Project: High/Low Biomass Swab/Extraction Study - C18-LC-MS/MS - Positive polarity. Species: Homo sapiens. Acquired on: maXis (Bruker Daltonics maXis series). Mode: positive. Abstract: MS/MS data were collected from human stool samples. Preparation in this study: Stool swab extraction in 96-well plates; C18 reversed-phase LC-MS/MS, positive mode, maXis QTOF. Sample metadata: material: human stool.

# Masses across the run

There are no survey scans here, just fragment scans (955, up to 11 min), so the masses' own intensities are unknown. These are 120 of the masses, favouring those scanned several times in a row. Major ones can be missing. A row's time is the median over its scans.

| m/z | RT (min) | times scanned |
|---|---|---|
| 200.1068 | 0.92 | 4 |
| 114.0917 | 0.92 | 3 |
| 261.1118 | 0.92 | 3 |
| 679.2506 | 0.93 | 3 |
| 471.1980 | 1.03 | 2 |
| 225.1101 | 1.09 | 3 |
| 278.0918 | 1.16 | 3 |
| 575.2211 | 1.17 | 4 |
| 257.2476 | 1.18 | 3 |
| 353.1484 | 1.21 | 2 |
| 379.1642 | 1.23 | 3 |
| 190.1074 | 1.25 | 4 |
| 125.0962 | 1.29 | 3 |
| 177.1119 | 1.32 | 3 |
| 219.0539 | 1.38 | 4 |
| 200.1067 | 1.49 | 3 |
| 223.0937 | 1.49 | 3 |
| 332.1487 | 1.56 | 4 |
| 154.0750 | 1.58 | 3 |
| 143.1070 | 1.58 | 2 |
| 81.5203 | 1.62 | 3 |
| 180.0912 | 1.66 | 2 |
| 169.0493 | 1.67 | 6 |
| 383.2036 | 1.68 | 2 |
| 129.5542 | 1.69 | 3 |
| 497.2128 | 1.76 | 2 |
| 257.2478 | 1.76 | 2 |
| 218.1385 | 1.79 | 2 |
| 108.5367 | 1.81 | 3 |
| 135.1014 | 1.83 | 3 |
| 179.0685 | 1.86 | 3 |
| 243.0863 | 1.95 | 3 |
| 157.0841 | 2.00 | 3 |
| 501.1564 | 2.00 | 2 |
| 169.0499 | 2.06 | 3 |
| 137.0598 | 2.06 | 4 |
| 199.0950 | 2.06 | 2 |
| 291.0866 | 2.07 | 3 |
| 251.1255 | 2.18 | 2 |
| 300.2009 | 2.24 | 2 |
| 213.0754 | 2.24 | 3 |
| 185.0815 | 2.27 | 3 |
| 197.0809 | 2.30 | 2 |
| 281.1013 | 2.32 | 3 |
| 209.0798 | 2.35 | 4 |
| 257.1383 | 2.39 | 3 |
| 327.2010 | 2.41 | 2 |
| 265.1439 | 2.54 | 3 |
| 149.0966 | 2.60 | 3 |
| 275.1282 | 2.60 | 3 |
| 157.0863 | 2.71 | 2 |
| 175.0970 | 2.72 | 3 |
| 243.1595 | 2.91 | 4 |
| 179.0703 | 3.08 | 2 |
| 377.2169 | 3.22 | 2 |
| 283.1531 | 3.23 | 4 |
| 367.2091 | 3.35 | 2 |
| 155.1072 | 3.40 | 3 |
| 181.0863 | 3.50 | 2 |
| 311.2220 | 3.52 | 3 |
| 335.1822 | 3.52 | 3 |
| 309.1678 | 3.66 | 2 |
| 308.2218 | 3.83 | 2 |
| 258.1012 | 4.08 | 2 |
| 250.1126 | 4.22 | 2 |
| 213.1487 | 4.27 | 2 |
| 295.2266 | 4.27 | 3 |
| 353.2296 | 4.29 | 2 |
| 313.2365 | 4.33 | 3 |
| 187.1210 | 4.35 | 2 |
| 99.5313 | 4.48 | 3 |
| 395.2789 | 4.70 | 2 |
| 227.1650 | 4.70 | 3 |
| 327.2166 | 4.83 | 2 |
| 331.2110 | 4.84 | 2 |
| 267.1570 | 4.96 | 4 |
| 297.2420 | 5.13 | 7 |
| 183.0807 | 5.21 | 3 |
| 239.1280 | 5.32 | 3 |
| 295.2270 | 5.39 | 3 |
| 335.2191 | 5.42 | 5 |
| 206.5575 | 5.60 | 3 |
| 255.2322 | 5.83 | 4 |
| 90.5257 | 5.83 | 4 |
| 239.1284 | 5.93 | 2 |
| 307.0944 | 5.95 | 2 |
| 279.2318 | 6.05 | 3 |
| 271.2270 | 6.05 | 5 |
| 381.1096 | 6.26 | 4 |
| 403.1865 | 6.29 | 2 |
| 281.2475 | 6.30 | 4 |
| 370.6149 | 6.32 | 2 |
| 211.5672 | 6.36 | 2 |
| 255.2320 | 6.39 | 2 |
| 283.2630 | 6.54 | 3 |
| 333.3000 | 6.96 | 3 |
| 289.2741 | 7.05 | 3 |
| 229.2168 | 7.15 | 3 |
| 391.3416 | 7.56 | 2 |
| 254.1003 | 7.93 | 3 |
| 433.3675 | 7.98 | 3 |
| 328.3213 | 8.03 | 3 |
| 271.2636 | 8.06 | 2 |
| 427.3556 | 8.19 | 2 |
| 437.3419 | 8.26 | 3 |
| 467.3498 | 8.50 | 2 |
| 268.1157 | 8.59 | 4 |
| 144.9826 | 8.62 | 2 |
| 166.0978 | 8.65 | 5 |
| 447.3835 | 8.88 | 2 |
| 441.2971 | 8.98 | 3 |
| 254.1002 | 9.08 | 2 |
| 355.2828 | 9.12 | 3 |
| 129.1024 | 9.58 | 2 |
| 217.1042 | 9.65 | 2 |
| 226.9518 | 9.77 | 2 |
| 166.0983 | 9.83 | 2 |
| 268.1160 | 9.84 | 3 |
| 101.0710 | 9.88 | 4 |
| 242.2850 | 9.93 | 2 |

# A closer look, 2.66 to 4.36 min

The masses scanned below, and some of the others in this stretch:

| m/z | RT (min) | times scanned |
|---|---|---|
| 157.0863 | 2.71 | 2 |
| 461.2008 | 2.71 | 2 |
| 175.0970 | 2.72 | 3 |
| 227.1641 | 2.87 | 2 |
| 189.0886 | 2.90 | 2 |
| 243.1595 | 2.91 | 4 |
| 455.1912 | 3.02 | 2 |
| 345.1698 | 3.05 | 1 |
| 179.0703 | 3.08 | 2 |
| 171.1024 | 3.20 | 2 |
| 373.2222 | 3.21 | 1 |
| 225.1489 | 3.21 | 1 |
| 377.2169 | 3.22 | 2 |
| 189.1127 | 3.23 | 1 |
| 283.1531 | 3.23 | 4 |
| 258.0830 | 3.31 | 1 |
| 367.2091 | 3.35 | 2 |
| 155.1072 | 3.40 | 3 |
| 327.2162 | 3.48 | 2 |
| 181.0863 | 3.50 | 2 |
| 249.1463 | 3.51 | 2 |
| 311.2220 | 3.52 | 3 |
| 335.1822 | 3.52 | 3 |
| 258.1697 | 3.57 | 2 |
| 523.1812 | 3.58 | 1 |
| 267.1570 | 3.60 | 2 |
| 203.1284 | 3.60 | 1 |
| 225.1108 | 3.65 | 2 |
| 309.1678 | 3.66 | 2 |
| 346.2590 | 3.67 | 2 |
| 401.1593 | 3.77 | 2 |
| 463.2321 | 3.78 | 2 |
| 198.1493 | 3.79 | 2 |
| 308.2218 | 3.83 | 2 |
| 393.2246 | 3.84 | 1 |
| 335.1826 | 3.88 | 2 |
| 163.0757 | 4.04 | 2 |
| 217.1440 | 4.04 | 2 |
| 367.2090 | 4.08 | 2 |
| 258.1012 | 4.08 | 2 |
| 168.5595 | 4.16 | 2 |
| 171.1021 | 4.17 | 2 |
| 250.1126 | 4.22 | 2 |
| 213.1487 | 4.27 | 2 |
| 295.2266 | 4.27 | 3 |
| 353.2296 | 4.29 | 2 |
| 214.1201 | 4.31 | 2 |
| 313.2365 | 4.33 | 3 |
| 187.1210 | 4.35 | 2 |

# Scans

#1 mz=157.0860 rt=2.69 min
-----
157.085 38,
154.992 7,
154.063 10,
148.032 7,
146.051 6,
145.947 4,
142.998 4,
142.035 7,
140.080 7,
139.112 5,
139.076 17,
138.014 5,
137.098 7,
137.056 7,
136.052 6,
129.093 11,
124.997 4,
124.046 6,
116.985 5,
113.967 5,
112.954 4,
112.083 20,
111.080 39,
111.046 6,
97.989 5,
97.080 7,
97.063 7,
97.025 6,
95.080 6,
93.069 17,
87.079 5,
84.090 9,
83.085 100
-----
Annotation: The ion is C8H13O3+.
Peak assignments:
- 157.085 = C8H13O3+ (precursor)
- 139.076 = C8H11O2+ (loss of H2O)
- 111.080 = C7H11O+ (loss of CH2O2)
- 93.069 = C7H9+ (loss of CH2O2 + H2O)
- 83.085 = C6H11+ (loss of C2H2O3)

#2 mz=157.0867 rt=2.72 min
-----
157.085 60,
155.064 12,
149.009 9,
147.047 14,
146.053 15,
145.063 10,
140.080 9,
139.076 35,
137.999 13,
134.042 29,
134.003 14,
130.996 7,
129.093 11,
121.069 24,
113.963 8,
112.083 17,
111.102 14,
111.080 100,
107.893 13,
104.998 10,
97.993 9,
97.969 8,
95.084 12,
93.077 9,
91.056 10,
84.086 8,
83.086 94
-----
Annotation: The ion is C8H13O3+.
Peak assignments:
- 157.085 = C8H13O3+ (precursor)
- 139.076 = C8H11O2+ (loss of H2O)
- 111.080 = C7H11O+ (loss of CH2O2)
- 95.084 = C7H11+ (loss of CH2O3)
- 83.086 = C6H11+ (loss of C2H2O3)

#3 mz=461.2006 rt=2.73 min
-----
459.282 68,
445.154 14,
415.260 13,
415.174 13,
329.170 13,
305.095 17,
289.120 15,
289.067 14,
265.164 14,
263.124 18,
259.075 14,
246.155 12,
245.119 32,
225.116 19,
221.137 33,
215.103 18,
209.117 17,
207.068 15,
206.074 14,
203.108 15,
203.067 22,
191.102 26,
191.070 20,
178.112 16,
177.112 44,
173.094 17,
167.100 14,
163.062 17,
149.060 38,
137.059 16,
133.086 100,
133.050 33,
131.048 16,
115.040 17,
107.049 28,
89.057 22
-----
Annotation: [M+H]+ of C21H32O11; probably CC(CCc1ccc(O)cc1)OC1OC(COC2OCC(O)(CO)C2O)C(O)C(O)C1O or a near isomer. A better scan would help confirm this.
Peak assignments:
- 265.164 = C12H25O6+
- 245.119 = C15H17O3+
- 221.137 = C10H21O5+
- 209.117 = C12H17O3+
- 203.108 = C13H15O2+
- 191.070 = C11H11O3+
- 177.112 = C8H17O4+
- 163.062 = C6H11O5+
- 149.060 = C9H9O2+
- 137.059 = C8H9O2+
- 133.086 = C6H13O3+
- 133.050 = C5H9O4+
- 131.048 = C9H7O+
- 115.040 = C5H7O3+
- 107.049 = C7H7O+

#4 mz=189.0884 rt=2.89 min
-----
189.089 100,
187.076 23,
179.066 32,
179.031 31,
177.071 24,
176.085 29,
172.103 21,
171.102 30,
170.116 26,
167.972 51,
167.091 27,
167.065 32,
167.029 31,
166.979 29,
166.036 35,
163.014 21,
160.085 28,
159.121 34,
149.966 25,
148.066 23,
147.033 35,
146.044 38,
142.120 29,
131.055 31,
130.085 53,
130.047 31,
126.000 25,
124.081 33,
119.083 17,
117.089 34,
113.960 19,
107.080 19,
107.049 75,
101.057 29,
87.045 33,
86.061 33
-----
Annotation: Best ion formula, uncertain: C10H14NaO2+. This ion alone may not settle the call. Much of the strong signal is not assigned to this ion.

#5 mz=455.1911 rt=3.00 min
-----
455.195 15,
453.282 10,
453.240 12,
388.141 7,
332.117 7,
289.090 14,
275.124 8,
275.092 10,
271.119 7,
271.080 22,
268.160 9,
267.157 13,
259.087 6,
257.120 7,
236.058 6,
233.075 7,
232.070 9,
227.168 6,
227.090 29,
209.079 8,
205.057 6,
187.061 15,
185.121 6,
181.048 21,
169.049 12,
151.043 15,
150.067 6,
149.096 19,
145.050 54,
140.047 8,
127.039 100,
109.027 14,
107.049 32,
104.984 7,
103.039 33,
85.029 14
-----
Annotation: Best ion formula, uncertain: C22H31O10+.
Peak assignments:
- 455.195 = C22H31O10+ (precursor)
- 289.090 = C12H17O8+
- 275.092 = C15H15O5+
- 271.119 = C13H19O6+
- 271.080 = C12H15O7+
- 267.157 = C15H23O4+
- 257.120 = C16H17O3+
- 227.090 = C11H15O5+
- 187.061 = C8H11O5+
- 169.049 = C8H9O4+
- 149.096 = C10H13O+
- 145.050 = C6H9O4+
- 127.039 = C6H7O3+
- 109.027 = C6H5O2+
- 107.049 = C7H7O+
- 103.039 = C4H7O3+
- 85.029 = C4H5O2+

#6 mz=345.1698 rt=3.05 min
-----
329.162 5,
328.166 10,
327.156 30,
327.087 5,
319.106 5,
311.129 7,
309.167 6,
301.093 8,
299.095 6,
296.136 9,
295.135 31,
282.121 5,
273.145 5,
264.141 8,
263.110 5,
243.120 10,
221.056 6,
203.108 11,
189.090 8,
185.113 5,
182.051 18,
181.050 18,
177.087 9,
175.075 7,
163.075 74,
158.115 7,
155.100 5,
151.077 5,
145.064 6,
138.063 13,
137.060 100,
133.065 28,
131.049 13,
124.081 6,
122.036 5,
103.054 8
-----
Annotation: The ion is C20H25O5+. Likely class: Dibenzylbutane lignans.
Peak assignments:
- 311.129 = C19H19O4+
- 295.135 = C19H19O3+
- 203.108 = C13H15O2+
- 189.090 = C12H13O2+
- 181.050 = C9H9O4+
- 175.075 = C11H11O2+
- 163.075 = C10H11O2+
- 151.077 = C9H11O2+
- 145.064 = C10H9O+
- 137.060 = C8H9O2+
- 133.065 = C9H9O+
- 131.049 = C9H7O+
- 103.054 = C8H7+

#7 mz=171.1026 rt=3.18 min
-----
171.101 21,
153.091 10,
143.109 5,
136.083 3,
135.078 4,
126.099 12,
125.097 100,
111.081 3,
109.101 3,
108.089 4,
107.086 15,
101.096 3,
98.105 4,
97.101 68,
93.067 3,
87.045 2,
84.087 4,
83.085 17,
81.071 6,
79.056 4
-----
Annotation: The ion is C9H15O3+.
Peak assignments:
- 171.101 = C9H15O3+ (precursor)
- 153.091 = C9H13O2+ (loss of H2O)
- 125.097 = C8H13O+ (loss of CH2O2)
- 107.086 = C8H11+ (loss of CH2O2 + H2O)
- 97.101 = C7H13+ (loss of C2H2O3)
- 83.085 = C6H11+ (loss of C3H4O3)
- 81.071 = C6H9+ (loss of C3H6O3)

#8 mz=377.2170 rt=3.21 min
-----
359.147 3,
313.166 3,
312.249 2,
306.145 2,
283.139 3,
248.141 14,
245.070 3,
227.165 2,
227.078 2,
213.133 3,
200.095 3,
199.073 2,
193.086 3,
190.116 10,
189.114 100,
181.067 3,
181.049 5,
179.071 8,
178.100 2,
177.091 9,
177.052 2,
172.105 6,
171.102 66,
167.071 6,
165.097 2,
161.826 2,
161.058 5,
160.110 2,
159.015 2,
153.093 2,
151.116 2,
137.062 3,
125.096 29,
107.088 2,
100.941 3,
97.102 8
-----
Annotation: The ion is C18H33O8+. Likely class: Fatty Acyls.
Peak assignments:
- 189.114 = C9H17O4+
- 181.049 = C9H9O4+
- 179.071 = C10H11O3+
- 177.091 = C11H13O2+
- 171.102 = C9H15O3+
- 167.071 = C9H11O3+
- 125.096 = C8H13O+
- 97.102 = C7H13+

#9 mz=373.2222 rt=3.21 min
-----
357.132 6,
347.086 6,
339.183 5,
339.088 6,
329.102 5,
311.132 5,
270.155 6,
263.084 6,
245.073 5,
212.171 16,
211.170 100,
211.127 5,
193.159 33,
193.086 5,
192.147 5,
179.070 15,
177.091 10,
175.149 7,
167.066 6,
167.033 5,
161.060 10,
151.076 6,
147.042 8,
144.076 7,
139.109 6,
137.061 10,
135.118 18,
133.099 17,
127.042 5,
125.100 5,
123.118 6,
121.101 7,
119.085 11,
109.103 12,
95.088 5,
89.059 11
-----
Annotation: Likely formula C19H32O7 ([M+H]+, ion C19H33O7+).
Peak assignments:
- 339.183 = C18H27O6+
- 211.170 = C13H23O2+
- 193.159 = C13H21O+
- 193.086 = C11H13O3+
- 179.070 = C10H11O3+
- 177.091 = C11H13O2+
- 175.149 = C13H19+
- 167.033 = C8H7O4+
- 161.060 = C10H9O2+
- 151.076 = C9H11O2+
- 135.118 = C10H15+
- 123.118 = C9H15+
- 121.101 = C9H13+
- 119.085 = C9H11+
- 109.103 = C8H13+
- 89.059 = C4H9O2+

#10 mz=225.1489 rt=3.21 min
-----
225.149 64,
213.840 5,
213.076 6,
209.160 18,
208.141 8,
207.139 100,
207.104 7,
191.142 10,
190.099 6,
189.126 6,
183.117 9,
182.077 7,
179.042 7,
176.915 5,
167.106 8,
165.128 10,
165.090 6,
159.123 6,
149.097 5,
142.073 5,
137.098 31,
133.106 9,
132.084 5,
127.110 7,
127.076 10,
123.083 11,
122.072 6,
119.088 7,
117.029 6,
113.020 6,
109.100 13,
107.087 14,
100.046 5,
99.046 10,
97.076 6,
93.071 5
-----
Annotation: The ion is C13H21O3+.
Peak assignments:
- 225.149 = C13H21O3+ (precursor)
- 207.139 = C13H19O2+ (loss of H2O)
- 189.126 = C13H17O+ (loss of 2 H2O)
- 167.106 = C10H15O2+ (loss of C3H6O)
- 165.128 = C11H17O+ (loss of C2H4O2)
- 165.090 = C10H13O2+ (loss of C3H8O)
- 149.097 = C10H13O+ (loss of C3H8O2)
- 127.076 = C7H11O2+ (loss of C6H10O)
- 109.100 = C8H13+
- 107.087 = C8H11+
- 99.046 = C5H7O2+
- 93.071 = C7H9+

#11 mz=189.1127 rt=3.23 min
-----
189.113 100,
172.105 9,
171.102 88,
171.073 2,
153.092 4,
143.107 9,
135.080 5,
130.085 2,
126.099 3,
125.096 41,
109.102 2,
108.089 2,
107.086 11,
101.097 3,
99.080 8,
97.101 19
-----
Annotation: C9H16O4, seen as [M+H]+. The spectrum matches Azelaic acid, O=C(O)CCCCCCCC(=O)O (MSI level 2). Lipid shorthand: FA 9:1;O2. (Lipids and lipid-like molecules / Fatty Acyls).
Peak assignments:
- 189.113 = C9H17O4+ (precursor)
- 171.102 = C9H15O3+ (loss of H2O)
- 153.092 = C9H13O2+ (loss of 2 H2O)
- 143.107 = C8H15O2+ (loss of CH2O2)
- 135.080 = C9H11O+ (loss of 3 H2O)
- 125.096 = C8H13O+ (loss of CH2O2 + H2O)
- 109.102 = C8H13+ (loss of CH4O4)
- 107.086 = C8H11+
- 101.097 = C6H13O+ (loss of C3H4O3)
- 97.101 = C7H13+ (loss of C2H4O4)

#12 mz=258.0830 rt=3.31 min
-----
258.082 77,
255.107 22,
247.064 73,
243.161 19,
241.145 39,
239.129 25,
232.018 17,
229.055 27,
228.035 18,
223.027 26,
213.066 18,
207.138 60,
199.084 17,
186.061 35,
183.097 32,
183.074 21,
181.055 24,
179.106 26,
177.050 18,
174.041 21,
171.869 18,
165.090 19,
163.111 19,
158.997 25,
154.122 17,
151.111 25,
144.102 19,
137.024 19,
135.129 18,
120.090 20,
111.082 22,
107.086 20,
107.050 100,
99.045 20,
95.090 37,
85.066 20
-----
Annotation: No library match. Formula: undetermined. By mass alone: 111.082 C7H11O+, 107.086 C8H11+, 85.066 C5H9O+.

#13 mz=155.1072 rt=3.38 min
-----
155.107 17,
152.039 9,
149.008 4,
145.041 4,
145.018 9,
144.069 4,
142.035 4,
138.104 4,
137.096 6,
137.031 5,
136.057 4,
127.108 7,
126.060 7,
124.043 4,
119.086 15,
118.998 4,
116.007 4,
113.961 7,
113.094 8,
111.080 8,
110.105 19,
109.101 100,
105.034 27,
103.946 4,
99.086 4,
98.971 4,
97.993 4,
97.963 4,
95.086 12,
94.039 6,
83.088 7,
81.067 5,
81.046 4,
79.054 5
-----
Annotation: The ion is C9H15O2+.
Peak assignments:
- 155.107 = C9H15O2+ (precursor)
- 137.096 = C9H13O+ (loss of H2O)
- 119.086 = C9H11+ (loss of 2 H2O)
- 111.080 = C7H11O+ (loss of C2H4O)
- 109.101 = C8H13+ (loss of CH2O2)
- 95.086 = C7H11+ (loss of C2H4O2)
- 79.054 = C6H7+ (loss of C3H8O2)

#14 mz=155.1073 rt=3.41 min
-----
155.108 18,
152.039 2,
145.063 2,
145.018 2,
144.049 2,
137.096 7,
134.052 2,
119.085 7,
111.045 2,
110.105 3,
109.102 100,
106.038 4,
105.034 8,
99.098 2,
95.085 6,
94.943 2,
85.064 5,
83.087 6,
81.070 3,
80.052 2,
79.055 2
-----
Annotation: Likely formula C9H14O2 ([M+H]+, ion C9H15O2+).
Structure candidates for C9H14O2 [M+H]+, most likely first:
- 43% 2-nonen-4-olide, CCCCCC1C=CC(=O)O1
- 5% 2-butan-2-yl-2,3-dihydropyran-6-one, CCC(C)C1CC=CC(=O)O1
- 3% 2-butyl-3-methyl-2H-furan-5-one, CCCCC1OC(=O)C=C1C
- 49% other
Peak assignments:
- 155.108 = C9H15O2+ (precursor)
- 137.096 = C9H13O+ (loss of H2O)
- 119.085 = C9H11+ (loss of 2 H2O)
- 109.102 = C8H13+ (loss of CH2O2)
- 95.085 = C7H11+ (loss of C2H4O2)
- 85.064 = C5H9O+ (loss of C4H6O)
- 83.087 = C6H11+ (loss of C3H4O2)

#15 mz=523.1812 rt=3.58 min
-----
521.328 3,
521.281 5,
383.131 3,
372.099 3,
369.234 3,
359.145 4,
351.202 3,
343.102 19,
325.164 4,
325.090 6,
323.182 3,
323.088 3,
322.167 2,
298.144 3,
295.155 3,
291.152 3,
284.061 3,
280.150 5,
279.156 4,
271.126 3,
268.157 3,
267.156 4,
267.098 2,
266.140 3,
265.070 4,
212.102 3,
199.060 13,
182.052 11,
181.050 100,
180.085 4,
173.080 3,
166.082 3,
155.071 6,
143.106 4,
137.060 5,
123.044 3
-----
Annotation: Likely formula C25H30O12 ([M+H]+, ion C25H31O12+).
Peak assignments:
- 343.102 = C15H19O9+
- 325.090 = C15H17O8+
- 199.060 = C9H11O5+
- 181.050 = C9H9O4+
- 155.071 = C8H11O3+
- 137.060 = C8H9O2+

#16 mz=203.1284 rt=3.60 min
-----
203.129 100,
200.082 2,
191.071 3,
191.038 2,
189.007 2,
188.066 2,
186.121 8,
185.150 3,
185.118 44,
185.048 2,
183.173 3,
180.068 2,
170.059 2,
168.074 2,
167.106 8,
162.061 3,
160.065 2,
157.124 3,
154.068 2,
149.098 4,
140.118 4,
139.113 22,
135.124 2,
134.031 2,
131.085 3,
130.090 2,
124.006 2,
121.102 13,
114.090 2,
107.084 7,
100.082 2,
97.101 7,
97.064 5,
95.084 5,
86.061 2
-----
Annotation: Likely formula C10H18O4 ([M+H]+, ion C10H19O4+). Likely class: Fatty Acyls.
Structure candidates for C10H18O4 [M+H]+, most likely first:
- 48% Sebacic acid, O=C(O)CCCCCCCCC(=O)O
- 52% other
Peak assignments:
- 203.129 = C10H19O4+ (precursor)
- 185.118 = C10H17O3+ (loss of H2O)
- 167.106 = C10H15O2+ (loss of 2 H2O)
- 139.113 = C9H15O+ (loss of CH2O2 + H2O)
- 131.085 = C10H11+
- 121.102 = C9H13+
- 97.101 = C7H13+
- 97.064 = C6H9O+
- 95.084 = C7H11+

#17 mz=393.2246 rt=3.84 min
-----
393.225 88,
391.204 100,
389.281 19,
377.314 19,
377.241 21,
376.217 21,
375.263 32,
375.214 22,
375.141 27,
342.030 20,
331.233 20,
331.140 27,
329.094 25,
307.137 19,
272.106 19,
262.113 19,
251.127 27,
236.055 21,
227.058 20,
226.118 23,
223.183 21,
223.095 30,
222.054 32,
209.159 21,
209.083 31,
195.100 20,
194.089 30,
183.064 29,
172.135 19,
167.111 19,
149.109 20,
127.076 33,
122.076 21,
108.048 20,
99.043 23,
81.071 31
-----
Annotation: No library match. Formula: undetermined. Neutral losses: H2O to 375.214. By mass alone: 172.135 C9H18NO2+, 81.071 C6H9+.

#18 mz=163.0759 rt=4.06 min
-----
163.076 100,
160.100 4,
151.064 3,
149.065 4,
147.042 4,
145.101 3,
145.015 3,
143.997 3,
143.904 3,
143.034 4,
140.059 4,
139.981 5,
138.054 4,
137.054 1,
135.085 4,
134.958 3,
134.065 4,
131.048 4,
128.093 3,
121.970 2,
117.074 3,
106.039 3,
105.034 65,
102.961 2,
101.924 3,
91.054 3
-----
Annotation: Likely formula C10H10O2 ([M+H]+, ion C10H11O2+).
Structure candidates for C10H10O2 [M+H]+, most likely first:
- 24% Benzoylacetone, CC(=O)CC(=O)c1ccccc1
- 19% 3-methyl-2,4-benzodioxepine, CC1OC=c2ccccc2=CO1
- 14% Allyl benzoate, C=CCOC(=O)c1ccccc1
- 43% other
Peak assignments:
- 163.076 = C10H11O2+ (precursor)
- 131.048 = C9H7O+ (loss of CH4O)
- 105.034 = C7H5O+ (loss of C3H6O)
- 91.054 = C7H7+ (loss of C3H4O2)

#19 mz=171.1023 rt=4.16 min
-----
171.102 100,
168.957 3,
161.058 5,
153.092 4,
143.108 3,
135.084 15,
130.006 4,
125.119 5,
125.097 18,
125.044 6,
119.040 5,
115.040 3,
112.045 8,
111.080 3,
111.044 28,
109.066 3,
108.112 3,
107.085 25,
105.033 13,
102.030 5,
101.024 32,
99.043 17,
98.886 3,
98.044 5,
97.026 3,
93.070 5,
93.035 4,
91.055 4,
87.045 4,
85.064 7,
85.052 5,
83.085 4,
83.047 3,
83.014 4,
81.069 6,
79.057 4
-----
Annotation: The ion is C9H15O3+.
Peak assignments:
- 171.102 = C9H15O3+ (precursor)
- 153.092 = C9H13O2+ (loss of H2O)
- 143.108 = C8H15O2+ (loss of CO)
- 125.097 = C8H13O+ (loss of CH2O2)
- 115.040 = C5H7O3+ (loss of C4H8)
- 111.080 = C7H11O+ (loss of C2H4O2)
- 111.044 = C6H7O2+ (loss of C3H8O)
- 109.066 = C7H9O+ (loss of C2H6O2)
- 107.085 = C8H11+ (loss of CH2O2 + H2O)
- 105.033 = C7H5O+
- 101.024 = C4H5O3+ (loss of C5H10)
- 99.043 = C5H7O2+ (loss of C4H8O)
- 93.070 = C7H9+ (loss of C2H6O3)
- 91.055 = C7H7+
- 87.045 = C4H7O2+ (loss of C5H8O)
- 85.064 = C5H9O+ (loss of C4H6O2)
- 83.085 = C6H11+ (loss of C3H4O3)
- 83.014 = C4H3O2+ (loss of C5H12O)
- 81.069 = C6H9+ (loss of C3H6O3)

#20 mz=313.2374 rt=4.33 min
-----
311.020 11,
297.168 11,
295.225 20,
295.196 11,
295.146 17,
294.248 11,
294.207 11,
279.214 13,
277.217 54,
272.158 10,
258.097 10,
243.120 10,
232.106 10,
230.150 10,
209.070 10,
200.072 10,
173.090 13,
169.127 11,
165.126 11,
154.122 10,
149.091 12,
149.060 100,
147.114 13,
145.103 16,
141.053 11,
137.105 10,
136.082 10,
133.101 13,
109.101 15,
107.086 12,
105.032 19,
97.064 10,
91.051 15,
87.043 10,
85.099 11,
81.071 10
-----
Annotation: The ion is C18H33O4+. Likely class: Fatty Acyls.
Peak assignments:
- 295.225 = C18H31O3+ (loss of H2O)
- 277.217 = C18H29O2+ (loss of 2 H2O)
- 165.126 = C11H17O+
- 149.060 = C9H9O2+
- 141.053 = C7H9O3+
- 133.101 = C10H13+
- 109.101 = C8H13+
- 107.086 = C8H11+
- 105.032 = C7H5O+
- 97.064 = C6H9O+
- 87.043 = C4H7O2+
- 81.071 = C6H9+

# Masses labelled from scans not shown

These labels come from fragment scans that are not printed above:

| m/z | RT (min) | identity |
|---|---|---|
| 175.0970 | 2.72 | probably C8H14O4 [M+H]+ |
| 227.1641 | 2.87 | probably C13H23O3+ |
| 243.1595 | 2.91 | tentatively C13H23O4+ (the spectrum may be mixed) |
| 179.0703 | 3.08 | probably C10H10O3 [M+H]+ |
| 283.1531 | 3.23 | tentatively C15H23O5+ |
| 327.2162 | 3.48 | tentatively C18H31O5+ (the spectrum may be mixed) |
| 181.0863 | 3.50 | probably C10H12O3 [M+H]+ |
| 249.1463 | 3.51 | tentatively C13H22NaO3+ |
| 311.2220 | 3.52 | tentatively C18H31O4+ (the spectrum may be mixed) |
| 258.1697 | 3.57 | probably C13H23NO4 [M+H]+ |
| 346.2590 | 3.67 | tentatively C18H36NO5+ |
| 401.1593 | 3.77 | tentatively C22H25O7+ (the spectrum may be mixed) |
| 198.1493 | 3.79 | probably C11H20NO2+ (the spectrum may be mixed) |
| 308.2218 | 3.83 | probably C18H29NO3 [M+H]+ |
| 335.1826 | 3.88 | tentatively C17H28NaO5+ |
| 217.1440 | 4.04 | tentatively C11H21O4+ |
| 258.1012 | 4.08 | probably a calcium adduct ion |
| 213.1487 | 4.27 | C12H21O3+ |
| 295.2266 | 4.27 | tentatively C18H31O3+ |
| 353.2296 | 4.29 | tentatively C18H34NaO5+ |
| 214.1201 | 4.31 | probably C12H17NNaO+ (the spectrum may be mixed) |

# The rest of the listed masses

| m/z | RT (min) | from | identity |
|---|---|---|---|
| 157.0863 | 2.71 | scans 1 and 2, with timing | probably [M+H-H2O]+ of the molecule that gives 175.0970 (C8H14O4) |
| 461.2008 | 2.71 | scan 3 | likely CC(CCc1ccc(O)cc1)OC1OC(COC2OCC(O)(CO)C2O)C(O)C(O)C1O or an isomer, C21H32O11 [M+H]+ |
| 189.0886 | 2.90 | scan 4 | tentatively C10H14NaO2+ (the spectrum may be mixed) |
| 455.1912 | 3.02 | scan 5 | tentatively C22H31O10+ |
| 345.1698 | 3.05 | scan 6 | C20H25O5+ |
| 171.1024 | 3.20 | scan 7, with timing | probably [M+H-H2O]+ of the molecule that gives 189.1127 (putatively Azelaic acid) |
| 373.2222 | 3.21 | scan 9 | probably C19H32O7 [M+H]+ |
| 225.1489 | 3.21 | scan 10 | C13H21O3+ |
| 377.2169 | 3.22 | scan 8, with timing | probably [2M+H]+ of the molecule that gives 189.1127 (putatively Azelaic acid) |
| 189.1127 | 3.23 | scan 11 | putatively Azelaic acid, C9H16O4 [M+H]+ |
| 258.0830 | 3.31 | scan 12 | unknown |
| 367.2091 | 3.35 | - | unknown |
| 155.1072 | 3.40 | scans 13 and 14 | probably C9H14O2 [M+H]+ |
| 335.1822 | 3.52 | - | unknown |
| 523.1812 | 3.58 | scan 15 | probably C25H30O12 [M+H]+ |
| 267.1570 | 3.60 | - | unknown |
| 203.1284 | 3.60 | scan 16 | probably C10H18O4 [M+H]+ |
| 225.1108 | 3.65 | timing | probably [M+Na]+ of the molecule that gives 203.1284 (C10H18O4) |
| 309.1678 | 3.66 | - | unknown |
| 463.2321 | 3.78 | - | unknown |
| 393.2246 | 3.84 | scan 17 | unknown |
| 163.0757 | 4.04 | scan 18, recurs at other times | probably C10H10O2 [M+H]+ (perhaps background, or a peak's tail) |
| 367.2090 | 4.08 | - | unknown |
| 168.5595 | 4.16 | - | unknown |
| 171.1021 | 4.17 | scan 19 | C9H15O3+ |
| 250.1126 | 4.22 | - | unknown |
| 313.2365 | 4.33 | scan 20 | C18H33O4+ |
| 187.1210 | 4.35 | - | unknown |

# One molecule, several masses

- At 2.72 min, 2 masses probably come from one molecule, C8H14O4: 175.0970 [M+H]+ and 157.0863 [M+H-H2O]+.
- At 3.23 min, 3 masses probably come from one molecule, putatively Azelaic acid (C9H16O4): 189.1127 [M+H]+, 171.1024 [M+H-H2O]+ and 377.2169 [2M+H]+.
- At 3.60 min, 2 masses probably come from one molecule, C10H18O4: 203.1284 [M+H]+ and 225.1108 [M+Na]+.